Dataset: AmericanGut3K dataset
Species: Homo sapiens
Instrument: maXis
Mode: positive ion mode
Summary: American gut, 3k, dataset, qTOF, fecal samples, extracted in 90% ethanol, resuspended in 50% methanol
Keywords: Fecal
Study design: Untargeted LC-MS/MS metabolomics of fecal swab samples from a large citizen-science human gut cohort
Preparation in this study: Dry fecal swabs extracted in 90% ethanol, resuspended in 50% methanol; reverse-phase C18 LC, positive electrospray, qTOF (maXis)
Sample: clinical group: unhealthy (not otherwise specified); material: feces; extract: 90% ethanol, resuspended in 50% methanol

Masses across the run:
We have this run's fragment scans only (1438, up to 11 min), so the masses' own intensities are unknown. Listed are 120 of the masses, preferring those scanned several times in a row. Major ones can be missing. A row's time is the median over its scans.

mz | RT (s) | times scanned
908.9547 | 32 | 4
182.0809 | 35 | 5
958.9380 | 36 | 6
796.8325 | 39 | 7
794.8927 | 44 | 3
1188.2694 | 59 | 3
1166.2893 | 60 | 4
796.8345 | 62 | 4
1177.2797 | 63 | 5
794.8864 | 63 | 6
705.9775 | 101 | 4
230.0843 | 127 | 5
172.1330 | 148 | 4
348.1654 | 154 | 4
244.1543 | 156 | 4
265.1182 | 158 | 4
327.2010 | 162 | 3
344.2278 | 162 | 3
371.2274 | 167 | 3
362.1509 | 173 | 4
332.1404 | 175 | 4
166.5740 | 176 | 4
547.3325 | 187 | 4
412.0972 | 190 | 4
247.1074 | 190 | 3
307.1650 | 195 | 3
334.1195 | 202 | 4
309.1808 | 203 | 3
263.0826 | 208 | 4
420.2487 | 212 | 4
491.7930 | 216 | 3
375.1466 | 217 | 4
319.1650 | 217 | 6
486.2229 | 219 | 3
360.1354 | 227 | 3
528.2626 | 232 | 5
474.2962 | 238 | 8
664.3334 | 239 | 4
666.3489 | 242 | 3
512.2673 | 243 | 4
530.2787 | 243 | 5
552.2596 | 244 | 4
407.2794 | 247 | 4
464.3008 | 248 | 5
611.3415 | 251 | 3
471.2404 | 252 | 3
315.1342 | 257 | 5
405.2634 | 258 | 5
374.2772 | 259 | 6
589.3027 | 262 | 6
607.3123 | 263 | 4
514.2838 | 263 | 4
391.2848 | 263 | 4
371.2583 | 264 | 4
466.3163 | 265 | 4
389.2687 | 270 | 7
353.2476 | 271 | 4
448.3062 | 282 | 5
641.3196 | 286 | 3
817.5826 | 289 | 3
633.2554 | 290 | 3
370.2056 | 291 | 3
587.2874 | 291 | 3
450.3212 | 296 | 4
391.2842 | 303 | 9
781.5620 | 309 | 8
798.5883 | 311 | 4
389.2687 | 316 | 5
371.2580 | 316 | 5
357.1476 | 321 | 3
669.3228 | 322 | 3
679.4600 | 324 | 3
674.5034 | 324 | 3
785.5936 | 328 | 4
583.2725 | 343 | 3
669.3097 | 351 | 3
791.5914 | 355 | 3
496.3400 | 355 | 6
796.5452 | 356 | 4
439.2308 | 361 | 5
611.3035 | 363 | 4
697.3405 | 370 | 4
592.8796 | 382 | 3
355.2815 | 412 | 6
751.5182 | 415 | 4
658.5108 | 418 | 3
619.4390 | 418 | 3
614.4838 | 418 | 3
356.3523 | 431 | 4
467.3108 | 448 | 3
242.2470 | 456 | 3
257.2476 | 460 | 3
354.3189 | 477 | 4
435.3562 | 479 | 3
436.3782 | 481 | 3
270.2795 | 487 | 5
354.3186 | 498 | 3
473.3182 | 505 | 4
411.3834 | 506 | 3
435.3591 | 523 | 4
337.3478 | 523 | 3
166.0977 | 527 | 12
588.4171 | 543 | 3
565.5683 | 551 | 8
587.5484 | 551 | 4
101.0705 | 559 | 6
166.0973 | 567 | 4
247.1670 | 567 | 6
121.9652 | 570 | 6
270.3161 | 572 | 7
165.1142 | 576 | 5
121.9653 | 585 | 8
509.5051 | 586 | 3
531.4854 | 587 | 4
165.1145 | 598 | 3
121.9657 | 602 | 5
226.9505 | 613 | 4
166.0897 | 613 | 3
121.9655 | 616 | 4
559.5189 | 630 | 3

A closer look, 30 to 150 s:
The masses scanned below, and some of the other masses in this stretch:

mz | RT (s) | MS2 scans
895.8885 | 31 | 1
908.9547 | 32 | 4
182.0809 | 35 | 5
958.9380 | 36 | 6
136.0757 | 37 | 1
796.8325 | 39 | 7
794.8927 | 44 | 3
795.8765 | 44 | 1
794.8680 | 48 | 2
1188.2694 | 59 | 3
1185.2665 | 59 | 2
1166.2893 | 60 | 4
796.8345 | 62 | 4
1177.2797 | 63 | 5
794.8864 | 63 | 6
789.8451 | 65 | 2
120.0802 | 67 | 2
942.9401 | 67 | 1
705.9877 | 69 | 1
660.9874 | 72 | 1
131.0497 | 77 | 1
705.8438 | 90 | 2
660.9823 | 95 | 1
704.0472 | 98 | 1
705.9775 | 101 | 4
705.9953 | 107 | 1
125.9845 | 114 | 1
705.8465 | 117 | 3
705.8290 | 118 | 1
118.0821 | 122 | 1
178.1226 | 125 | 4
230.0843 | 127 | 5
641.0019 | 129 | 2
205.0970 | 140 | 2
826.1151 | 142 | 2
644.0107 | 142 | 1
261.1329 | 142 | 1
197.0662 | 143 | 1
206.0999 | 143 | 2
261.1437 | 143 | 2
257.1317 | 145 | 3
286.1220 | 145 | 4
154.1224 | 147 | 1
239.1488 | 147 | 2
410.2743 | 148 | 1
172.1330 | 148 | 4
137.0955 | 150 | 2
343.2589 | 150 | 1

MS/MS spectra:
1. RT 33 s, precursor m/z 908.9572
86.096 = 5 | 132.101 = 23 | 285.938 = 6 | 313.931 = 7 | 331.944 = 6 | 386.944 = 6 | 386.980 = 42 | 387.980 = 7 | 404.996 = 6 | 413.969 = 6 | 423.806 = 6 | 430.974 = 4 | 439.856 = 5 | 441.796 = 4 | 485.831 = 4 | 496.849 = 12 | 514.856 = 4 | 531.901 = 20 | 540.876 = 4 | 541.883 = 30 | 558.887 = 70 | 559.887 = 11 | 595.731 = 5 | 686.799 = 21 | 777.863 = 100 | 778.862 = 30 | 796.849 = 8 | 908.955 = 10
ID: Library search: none. No formula scored well. Low-mass fragments fit 132.101 C6H14NO2+, 86.096 C5H12N+.

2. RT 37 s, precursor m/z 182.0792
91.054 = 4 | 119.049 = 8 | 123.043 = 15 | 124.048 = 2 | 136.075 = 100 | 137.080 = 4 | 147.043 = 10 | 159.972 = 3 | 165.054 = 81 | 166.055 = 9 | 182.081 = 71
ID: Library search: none. No formula scored well. Precursor loses H2O + NH3 to 147.043. Low-mass fragments fit 136.075 C8H10NO+.

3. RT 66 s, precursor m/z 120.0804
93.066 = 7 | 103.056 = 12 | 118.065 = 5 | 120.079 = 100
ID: Ion formula C8H10N+; adduct and structure open. This scan alone may not settle the call.

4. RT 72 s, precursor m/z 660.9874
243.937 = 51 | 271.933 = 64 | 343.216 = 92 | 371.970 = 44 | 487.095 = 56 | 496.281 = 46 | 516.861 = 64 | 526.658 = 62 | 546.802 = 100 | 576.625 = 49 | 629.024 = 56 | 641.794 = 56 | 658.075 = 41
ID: Reads as inorganic or metal-containing ion.

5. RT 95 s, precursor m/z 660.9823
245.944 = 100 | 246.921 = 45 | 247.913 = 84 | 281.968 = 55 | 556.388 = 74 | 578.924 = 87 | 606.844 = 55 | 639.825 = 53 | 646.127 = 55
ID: Reads as inorganic or metal-containing ion.

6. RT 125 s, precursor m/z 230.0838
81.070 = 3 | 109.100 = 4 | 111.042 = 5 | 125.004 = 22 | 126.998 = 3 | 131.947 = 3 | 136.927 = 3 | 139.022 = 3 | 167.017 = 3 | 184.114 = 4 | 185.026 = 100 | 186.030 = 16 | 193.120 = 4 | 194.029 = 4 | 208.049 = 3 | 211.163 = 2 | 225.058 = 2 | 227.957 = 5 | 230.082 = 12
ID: Ion formula probably C10H16NO3S+. The call may need more than this one scan.
Assigned peaks:
  185.026 C8H9O3S+
  230.082 C10H16NO3S+ (precursor)

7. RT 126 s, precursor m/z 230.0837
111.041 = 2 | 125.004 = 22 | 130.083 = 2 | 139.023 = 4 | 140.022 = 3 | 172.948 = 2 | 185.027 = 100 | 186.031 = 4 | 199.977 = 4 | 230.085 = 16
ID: Ion formula probably C10H16NO3S+. The call may need more than this one scan.
Assigned peaks:
  185.027 C8H9O3S+
  230.085 C10H16NO3S+ (precursor)

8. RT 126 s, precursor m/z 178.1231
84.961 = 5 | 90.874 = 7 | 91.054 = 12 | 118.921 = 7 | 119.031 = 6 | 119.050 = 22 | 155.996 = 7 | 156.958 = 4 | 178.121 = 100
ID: Ion formula C11H16NO+; adduct and structure open. This scan alone may not settle the call.

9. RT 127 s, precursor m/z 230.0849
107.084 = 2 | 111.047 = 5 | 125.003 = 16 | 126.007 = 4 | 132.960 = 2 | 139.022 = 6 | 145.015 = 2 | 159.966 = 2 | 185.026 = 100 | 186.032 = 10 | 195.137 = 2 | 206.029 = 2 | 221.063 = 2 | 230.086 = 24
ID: Ion formula probably C10H16NO3S+. The call may need more than this one scan.
Assigned peaks:
  185.026 C8H9O3S+
  230.086 C10H16NO3S+ (precursor)

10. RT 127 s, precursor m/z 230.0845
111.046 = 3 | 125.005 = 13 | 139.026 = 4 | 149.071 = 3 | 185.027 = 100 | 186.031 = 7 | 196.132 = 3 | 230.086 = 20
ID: Ion formula probably C10H16NO3S+. The call may need more than this one scan.

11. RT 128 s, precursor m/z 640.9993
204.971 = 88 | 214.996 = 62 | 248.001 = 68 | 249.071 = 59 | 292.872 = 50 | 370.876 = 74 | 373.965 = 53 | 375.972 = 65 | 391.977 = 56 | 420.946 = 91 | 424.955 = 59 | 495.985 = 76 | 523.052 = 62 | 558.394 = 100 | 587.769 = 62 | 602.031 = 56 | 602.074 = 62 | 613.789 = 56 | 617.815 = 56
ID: Reads as inorganic or metal-containing ion.

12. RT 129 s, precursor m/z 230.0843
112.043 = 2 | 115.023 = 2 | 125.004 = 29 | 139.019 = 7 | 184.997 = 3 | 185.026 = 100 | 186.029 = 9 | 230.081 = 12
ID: Ion formula probably C10H16NO3S+.
Assigned peaks:
  125.004 C6H5OS+
  185.026 C8H9O3S+

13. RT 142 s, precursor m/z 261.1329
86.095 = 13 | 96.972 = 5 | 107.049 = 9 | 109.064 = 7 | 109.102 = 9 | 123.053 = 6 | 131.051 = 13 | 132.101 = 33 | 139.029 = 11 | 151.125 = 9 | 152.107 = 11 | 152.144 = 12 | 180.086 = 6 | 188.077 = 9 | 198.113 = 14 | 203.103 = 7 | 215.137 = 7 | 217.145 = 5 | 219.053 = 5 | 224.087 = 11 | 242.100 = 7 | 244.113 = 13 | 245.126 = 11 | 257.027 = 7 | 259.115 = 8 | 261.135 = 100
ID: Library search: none. No formula scored well. Low-mass fragments fit 152.107 C9H14NO+, 109.064 C7H9O+.

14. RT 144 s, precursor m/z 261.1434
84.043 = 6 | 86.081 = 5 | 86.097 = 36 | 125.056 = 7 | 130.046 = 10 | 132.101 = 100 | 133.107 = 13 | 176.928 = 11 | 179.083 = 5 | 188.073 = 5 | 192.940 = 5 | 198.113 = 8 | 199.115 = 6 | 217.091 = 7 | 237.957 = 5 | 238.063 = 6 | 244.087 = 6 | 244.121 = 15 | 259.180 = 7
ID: [M+H]+ of C11H20N2O5; a weak lead is gamma-Glutamylleucine, CC(C)CC(NC(=O)CCC(N)C(=O)O)C(=O)O or something close to it. Class: Carboxylic acids and derivatives. This scan alone may not settle the call.
Structure candidates for C11H20N2O5 [M+H]+, most likely first:
  gamma-Glutamylleucine, CC(C)CC(NC(=O)CCC(N)C(=O)O)C(=O)O (29%)
  gamma-Glu-Ile, CCC(C)C(NC(=O)CCC(N)C(=O)O)C(=O)O (14%)
  2-[[(4S)-4-amino-4-carboxybutanoyl]amino]hexanoic acid, CCCCC(NC(=O)CCC(N)C(=O)O)C(=O)O (8%)
  something else (49%)
Assigned peaks:
  86.097 C5H12N+
  132.101 C6H14NO2+

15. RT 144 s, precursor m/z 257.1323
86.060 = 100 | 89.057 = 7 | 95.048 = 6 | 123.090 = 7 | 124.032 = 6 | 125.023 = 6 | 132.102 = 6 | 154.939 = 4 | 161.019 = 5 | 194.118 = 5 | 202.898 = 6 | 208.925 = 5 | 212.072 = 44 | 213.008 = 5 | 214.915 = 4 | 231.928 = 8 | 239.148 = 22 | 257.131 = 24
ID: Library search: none. No formula scored well. Low-mass fragments fit 132.102 C6H14NO2+, 86.060 C4H8NO+.

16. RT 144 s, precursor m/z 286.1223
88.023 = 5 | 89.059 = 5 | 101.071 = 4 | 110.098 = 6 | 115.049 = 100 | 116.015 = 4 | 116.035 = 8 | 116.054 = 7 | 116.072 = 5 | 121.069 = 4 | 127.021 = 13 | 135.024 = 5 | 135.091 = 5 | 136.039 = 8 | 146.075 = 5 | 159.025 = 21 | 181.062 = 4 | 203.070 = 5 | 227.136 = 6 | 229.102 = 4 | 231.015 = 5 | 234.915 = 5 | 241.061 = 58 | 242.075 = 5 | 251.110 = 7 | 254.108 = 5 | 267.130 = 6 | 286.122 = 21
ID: Ion formula probably C12H20N3O3S+.
Assigned peaks:
  115.049 C4H7N2O2+
  116.035 C4H6NO3+
  127.021 C6H7OS+
  135.091 C8H11N2+
  136.039 C7H6NO2+
  159.025 C10H7S+
  286.122 C12H20N3O3S+ (precursor)

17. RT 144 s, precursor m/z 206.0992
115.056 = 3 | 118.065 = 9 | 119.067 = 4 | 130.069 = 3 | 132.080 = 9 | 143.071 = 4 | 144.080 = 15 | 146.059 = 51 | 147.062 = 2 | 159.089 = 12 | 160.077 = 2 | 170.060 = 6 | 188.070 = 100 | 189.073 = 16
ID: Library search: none. No formula scored well. Low-mass fragments fit 144.080 C10H10N+, 132.080 C9H10N+, 118.065 C8H8N+.

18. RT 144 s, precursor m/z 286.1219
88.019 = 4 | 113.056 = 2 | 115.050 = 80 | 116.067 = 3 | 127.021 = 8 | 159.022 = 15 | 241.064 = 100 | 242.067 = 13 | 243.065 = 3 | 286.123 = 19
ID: Ion formula probably C12H20N3O3S+.
Assigned peaks:
  115.050 C4H7N2O2+
  127.021 C6H7OS+
  159.022 C5H7N2O2S+
  241.064 C10H13N2O3S+
  286.123 C12H20N3O3S+ (precursor)

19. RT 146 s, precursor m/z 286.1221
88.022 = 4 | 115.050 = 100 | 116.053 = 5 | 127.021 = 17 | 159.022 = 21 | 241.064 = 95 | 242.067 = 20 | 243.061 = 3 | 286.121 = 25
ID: Ion formula probably C12H20N3O3S+.
Assigned peaks:
  115.050 C4H7N2O2+
  127.021 C6H7OS+
  159.022 C5H7N2O2S+
  241.064 C10H13N2O3S+
  286.121 C12H20N3O3S+ (precursor)

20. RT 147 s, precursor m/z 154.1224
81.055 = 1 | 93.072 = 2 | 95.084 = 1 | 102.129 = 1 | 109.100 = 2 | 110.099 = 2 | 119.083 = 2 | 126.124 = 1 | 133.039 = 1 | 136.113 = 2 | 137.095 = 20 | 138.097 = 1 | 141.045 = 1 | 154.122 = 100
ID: Tentatively gabapentin, NCC1(CC(=O)O)CCCCC1 (C9H17NO2, [M+H-H2O]+). This ion alone may not settle the call.
Assigned peaks:
  109.100 C8H13+
  137.095 C9H13O+
  154.122 C9H16NO+ (precursor)

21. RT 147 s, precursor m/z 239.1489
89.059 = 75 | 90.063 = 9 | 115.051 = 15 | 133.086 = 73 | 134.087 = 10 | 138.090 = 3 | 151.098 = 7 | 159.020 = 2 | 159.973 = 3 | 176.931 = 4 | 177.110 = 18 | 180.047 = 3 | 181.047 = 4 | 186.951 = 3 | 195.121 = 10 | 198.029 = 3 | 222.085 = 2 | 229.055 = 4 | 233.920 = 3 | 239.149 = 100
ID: Likely pentaethylene glycol, OCCOCCOCCOCCOCCO (C10H22O6, [M+H]+). This scan alone may not settle the call.
Structure candidates for C10H22O6 [M+H]+, most likely first:
  pentaethylene glycol, OCCOCCOCCOCCOCCO (86%)
  something else (14%)
Assigned peaks:
  89.059 C4H9O2+
  133.086 C6H13O3+
  239.149 C10H23O6+ (precursor)

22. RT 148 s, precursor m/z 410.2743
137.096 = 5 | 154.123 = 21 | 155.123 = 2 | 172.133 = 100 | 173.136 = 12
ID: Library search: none. Tentative formulas, best first: C19H40NO8+, score 0.81. If C19H40NO8+: peaks explained: 172.133 C9H18NO2+, 154.123 C9H16NO+, 137.096 C9H13O+.

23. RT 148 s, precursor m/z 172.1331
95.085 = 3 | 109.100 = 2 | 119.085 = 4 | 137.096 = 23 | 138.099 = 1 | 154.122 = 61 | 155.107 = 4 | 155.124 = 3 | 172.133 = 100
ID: Comes out with scan 20, and together they fit one molecule, C9H17NO2, as [M+H-H2O]+ there and [M+H]+ here. C9H17NO2, seen as [M+H]+. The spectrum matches gabapentin, NCC1(CC(=O)O)CCCCC1 (MSI level 2).
Assigned peaks:
  95.085 C7H11+
  109.100 C8H13+
  119.085 C9H11+
  137.096 C9H13O+
  154.122 C9H16NO+
  155.107 C9H15O2+
  172.133 C9H18NO2+ (precursor)

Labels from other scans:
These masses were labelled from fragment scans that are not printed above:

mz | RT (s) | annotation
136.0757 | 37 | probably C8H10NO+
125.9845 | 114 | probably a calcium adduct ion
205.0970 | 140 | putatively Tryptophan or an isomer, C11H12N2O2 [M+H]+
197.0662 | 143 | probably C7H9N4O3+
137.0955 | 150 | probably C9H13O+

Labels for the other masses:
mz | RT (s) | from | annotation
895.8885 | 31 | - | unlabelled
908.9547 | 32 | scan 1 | unlabelled
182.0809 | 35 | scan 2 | unlabelled
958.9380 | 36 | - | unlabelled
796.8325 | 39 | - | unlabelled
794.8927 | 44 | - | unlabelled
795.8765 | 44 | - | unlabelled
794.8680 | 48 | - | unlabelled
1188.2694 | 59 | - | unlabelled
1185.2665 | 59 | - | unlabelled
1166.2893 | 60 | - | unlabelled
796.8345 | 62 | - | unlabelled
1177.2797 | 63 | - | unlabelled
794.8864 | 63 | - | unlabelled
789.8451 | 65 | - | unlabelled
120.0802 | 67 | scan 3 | probably C8H10N+
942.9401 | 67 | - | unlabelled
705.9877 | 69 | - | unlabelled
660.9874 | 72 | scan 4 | probably an inorganic or metal-containing ion
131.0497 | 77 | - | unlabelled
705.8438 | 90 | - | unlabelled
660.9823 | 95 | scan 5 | probably an inorganic or metal-containing ion
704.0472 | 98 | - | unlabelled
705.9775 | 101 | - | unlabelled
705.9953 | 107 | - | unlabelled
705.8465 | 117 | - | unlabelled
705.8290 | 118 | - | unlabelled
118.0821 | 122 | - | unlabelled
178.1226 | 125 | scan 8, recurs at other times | probably C11H16NO+ (perhaps background, or a peak's tail)
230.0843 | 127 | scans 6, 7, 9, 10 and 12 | tentatively C10H16NO3S+
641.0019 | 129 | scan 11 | probably an inorganic or metal-containing ion
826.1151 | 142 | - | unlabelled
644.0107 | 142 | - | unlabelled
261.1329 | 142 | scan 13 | unlabelled
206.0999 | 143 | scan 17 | unlabelled
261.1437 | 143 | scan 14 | tentatively gamma-Glutamylleucine or an isomer, C11H20N2O5 [M+H]+
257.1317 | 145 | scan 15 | unlabelled
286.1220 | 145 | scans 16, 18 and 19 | tentatively C12H20N3O3S+
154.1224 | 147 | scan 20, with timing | probably [M+H-H2O]+ of the molecule that gives 172.1330 (putatively gabapentin)
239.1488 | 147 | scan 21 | likely pentaethylene glycol, C10H22O6 [M+H]+, usually a lab contaminant
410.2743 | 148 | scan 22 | unlabelled
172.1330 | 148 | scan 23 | putatively gabapentin, C9H17NO2 [M+H]+
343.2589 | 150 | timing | probably [2M+H]+ of the molecule that gives 172.1330 (putatively gabapentin)

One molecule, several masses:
- At 148 s, 3 masses probably come from one molecule, putatively gabapentin (C9H17NO2): 172.1330 [M+H]+, 154.1224 [M+H-H2O]+ and 343.2589 [2M+H]+.